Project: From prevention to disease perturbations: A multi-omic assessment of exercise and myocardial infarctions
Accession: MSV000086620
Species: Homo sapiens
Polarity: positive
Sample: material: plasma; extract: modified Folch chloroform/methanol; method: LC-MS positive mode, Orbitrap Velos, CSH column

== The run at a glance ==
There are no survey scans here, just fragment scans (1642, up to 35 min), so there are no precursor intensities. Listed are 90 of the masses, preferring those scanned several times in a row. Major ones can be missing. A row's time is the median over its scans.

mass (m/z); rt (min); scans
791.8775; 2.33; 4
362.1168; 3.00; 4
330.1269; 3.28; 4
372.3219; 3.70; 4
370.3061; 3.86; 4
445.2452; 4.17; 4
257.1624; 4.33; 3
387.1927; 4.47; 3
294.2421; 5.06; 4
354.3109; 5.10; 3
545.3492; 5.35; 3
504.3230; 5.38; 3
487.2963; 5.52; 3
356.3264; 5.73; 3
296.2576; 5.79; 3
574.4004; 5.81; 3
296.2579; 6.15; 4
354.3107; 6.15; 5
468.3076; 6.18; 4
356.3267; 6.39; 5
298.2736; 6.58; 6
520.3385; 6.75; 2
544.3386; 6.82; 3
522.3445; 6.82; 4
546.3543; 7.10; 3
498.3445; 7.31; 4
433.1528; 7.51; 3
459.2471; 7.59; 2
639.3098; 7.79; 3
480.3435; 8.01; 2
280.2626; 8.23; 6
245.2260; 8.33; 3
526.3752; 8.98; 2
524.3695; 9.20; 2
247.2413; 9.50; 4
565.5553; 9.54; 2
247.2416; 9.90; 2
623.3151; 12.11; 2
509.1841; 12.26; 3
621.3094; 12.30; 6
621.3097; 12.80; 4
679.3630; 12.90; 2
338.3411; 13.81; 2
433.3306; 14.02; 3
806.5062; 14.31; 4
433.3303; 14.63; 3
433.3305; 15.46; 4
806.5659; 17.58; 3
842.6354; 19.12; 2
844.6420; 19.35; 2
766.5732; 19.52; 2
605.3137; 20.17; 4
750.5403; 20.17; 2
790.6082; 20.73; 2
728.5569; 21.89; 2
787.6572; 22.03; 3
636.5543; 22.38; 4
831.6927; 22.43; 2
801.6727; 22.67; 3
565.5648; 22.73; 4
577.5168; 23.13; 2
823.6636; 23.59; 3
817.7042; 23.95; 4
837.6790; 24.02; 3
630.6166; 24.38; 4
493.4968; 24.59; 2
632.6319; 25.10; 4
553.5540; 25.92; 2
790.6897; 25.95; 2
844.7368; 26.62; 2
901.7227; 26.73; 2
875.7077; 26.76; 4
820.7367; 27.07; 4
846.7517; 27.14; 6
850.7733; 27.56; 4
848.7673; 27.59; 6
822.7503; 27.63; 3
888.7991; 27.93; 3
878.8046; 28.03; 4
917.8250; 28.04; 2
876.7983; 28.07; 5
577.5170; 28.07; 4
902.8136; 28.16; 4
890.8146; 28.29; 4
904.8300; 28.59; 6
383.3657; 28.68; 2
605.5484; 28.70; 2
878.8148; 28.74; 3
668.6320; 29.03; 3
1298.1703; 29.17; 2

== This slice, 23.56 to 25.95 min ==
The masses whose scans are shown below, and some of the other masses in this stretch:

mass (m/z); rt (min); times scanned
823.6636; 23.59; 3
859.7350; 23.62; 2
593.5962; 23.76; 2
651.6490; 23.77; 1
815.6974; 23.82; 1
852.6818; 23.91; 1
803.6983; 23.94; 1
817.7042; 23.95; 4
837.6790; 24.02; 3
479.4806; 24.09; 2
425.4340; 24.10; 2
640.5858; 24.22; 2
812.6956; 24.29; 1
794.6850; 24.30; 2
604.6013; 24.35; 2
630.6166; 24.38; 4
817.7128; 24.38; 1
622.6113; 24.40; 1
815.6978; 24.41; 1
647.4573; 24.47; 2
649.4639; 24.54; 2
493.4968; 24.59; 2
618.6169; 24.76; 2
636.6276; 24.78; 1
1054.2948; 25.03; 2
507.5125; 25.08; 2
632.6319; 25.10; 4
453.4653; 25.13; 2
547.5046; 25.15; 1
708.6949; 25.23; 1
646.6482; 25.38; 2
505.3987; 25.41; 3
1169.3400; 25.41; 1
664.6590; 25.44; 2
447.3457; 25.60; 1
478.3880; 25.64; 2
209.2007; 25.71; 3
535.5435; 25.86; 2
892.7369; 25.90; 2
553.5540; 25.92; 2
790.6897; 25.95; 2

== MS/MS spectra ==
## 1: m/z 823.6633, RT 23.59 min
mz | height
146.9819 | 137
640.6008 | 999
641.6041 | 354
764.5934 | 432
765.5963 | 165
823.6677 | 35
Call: Likely formula C46H93N2O6P ([M+Na]+, ion C46H93N2NaO6P+).
Assigned peaks: 146.9819 C2H5NaO4P+; 764.5934 C43H84NNaO6P+ (loss of C3H9N); 823.6677 precursor

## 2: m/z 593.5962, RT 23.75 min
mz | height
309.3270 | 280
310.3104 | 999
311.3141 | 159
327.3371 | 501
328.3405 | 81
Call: Likely CCCCCCCCCCCCCCCCCC(=O)NCCNC(=O)CCCCCCCCCCCCCCCCC or a close isomer (C38H76N2O2, [M+H]+).
Assigned peaks: 309.3270 C20H41N2+; 310.3104 C20H40NO+; 327.3371 C20H43N2O+

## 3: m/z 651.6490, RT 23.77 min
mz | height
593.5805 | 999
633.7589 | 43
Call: Likely inorganic or metal-containing ion.

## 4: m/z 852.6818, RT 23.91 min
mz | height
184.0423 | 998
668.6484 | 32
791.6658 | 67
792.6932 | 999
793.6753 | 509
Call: Ion formula probably C50H95NO7P+. This scan alone may not settle the call.

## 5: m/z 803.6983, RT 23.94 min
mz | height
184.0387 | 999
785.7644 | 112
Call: Ion formula probably C46H96N2O6P+.

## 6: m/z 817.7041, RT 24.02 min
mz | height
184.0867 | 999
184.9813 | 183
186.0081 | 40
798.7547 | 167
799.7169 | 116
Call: Ion formula probably C47H96N2O6P+. What was isolated is the M+2 isotope of that ion.

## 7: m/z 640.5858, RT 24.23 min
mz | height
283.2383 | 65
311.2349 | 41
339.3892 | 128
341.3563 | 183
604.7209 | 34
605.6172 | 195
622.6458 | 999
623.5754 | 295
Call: Ion formula probably C39H78NO5+. This scan alone may not settle the call. Much of the strong signal is not assigned to this ion.

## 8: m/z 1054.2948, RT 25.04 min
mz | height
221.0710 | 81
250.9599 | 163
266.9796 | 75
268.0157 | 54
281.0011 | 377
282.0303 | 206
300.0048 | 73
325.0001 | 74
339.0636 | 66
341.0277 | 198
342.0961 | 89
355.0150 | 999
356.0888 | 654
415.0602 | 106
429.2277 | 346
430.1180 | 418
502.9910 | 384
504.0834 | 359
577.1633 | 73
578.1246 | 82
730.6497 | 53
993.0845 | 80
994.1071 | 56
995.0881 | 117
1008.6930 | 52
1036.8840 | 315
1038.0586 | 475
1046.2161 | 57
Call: Likely siloxane background ion. This scan alone may not settle the call.

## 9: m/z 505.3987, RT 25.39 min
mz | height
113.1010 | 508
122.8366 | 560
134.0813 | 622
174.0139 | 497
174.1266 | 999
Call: Ion formula probably C30H53N2O4+. This scan alone may not settle the call.
Assigned peaks: 134.0813 C5H12NO3+; 174.1266 C12H16N+

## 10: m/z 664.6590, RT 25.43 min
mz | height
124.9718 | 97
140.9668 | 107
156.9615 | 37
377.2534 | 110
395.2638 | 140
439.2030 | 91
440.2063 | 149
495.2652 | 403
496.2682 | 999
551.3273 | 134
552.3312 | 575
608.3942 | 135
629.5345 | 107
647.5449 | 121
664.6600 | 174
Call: Ion formula probably C43H86NO3+. Much of the strong signal is not assigned to this ion.

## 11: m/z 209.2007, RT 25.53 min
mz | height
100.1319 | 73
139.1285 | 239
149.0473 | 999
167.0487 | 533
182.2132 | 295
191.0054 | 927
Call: Ion formula C13H25N2+; adduct and structure open. This scan alone may not settle the call. Much of the strong signal is not assigned to this ion.

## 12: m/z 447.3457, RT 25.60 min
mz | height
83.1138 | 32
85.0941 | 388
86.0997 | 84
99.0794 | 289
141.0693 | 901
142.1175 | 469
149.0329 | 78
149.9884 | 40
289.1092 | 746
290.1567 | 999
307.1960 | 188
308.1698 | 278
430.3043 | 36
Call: Ion formula probably C28H47O4+. Much of the strong signal is not assigned to this ion.

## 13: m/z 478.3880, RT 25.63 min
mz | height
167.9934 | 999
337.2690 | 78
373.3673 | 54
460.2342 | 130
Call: Ion formula probably C29H52NO4+. Much of the strong signal is not assigned to this ion.

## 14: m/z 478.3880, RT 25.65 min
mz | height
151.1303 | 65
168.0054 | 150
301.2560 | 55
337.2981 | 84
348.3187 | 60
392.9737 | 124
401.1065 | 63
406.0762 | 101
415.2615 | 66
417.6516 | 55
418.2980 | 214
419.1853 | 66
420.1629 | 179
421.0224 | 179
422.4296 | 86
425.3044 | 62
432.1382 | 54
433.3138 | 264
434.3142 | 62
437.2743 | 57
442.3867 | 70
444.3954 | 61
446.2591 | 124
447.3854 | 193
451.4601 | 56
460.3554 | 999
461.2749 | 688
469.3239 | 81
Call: Ion formula probably C29H52NO4+.

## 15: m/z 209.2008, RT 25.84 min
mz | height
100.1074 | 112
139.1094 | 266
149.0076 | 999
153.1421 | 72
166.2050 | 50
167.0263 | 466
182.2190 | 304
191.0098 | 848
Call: Ion formula C13H25N2+; adduct and structure open. This scan alone may not settle the call. Much of the strong signal is not assigned to this ion.

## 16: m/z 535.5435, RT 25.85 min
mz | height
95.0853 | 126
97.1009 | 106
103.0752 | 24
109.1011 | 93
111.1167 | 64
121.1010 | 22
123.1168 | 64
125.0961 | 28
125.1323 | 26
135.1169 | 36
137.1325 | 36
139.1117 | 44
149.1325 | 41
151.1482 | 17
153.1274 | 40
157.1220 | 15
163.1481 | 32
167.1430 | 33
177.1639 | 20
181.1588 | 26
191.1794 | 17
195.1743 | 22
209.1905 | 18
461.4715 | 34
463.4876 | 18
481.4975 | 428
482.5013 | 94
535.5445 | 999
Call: Ion formula probably C36H71O2+. This scan alone may not settle the call.
Assigned peaks: 95.0853 C7H11+; 97.1009 C7H13+; 103.0752 C5H11O2+; 109.1011 C8H13+; 111.1167 C8H15+; 121.1010 C9H13+; 123.1168 C9H15+; 125.0961 C8H13O+; 125.1323 C9H17+; 135.1169 C10H15+; 137.1325 C10H17+; 139.1117 C9H15O+; 149.1325 C11H17+; 151.1482 C11H19+; 153.1274 C10H17O+; 163.1481 C12H19+; 167.1430 C11H19O+; 177.1639 C13H21+; 181.1588 C12H21O+; 191.1794 C14H23+; 195.1743 C13H23O+; 209.1905 C14H25O+; 461.4715 C32H61O+ (loss of C4H10O); 463.4876 C32H63O+ (loss of C4H8O); 481.4975 C32H65O2+ (loss of C4H6); 535.5445 precursor
Ranked candidates for C36H70O2 [M+H]+: octadecyl octadec-10-enoate, CCCCCCCC=CCCCCCCCCC(=O)OCCCCCCCCCCCCCCCCCC, p=0.05; tetradecyl (Z)-docos-13-enoate, CCCCCCCCC=CCCCCCCCCCCCC(=O)OCCCCCCCCCCCCCC, p=0.04; [(Z)-docos-13-enyl] tetradecanoate, CCCCCCCCC=CCCCCCCCCCCCCOC(=O)CCCCCCCCCCCCC, p=0.03; other, p=0.88

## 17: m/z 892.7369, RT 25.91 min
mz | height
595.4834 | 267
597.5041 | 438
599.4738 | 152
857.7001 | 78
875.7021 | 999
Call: Ion formula probably C57H98NO6+.

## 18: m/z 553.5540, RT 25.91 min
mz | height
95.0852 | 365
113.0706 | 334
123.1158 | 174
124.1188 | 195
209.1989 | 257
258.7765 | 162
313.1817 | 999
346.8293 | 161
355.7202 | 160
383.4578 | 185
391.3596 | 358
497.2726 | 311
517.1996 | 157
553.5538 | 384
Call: By mass alone: 113.0706 C5H9N2O+, 95.0852 C7H11+.

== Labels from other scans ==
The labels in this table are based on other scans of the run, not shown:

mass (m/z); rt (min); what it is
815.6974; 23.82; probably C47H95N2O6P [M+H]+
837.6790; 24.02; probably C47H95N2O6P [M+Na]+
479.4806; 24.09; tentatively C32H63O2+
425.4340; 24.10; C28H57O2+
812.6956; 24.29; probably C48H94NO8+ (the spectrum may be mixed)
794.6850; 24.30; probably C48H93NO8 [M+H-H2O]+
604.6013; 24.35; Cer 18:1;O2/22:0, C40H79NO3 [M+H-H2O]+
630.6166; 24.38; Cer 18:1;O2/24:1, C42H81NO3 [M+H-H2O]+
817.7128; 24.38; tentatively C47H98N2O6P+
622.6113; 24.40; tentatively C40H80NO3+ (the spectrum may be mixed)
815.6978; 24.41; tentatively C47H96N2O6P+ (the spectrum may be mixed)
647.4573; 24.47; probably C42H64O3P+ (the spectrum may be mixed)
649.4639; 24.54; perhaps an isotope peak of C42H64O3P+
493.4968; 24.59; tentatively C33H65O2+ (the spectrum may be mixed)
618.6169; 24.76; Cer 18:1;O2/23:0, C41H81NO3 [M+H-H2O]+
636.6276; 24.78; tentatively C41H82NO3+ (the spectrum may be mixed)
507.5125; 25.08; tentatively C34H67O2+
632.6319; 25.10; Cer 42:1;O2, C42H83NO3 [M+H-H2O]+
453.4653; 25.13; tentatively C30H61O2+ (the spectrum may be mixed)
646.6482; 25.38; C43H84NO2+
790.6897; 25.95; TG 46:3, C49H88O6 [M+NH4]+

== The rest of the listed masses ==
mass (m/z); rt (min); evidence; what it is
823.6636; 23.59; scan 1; probably C46H93N2O6P [M+Na]+
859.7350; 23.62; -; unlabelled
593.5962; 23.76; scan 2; likely CCCCCCCCCCCCCCCCCC(=O)NCCNC(=O)CCCCCCCCCCCCCCCCC or an isomer, C38H76N2O2 [M+H]+, usually a lab contaminant
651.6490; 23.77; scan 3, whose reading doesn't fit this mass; unlabelled
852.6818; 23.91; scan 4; tentatively C50H95NO7P+
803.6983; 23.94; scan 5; tentatively C46H96N2O6P+
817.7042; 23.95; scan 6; perhaps an isotope peak of C47H96N2O6P+
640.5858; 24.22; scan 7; tentatively C39H78NO5+ (the spectrum may be mixed)
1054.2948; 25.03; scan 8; probably a siloxane background ion
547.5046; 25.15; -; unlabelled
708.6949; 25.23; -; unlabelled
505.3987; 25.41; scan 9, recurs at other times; tentatively C30H53N2O4+ (perhaps background, or a peak's tail)
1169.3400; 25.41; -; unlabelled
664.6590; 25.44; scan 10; tentatively C43H86NO3+ (the spectrum may be mixed)
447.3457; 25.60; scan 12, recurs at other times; tentatively C28H47O4+ (the spectrum may be mixed) (perhaps background, or a peak's tail)
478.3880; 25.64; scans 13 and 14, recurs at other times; tentatively C29H52NO4+ (the spectrum may be mixed) (perhaps background, or a peak's tail)
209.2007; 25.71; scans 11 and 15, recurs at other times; probably C13H25N2+ (the spectrum may be mixed) (perhaps background, or a peak's tail)
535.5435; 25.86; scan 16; tentatively C36H71O2+
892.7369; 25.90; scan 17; tentatively C57H98NO6+
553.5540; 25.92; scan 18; unlabelled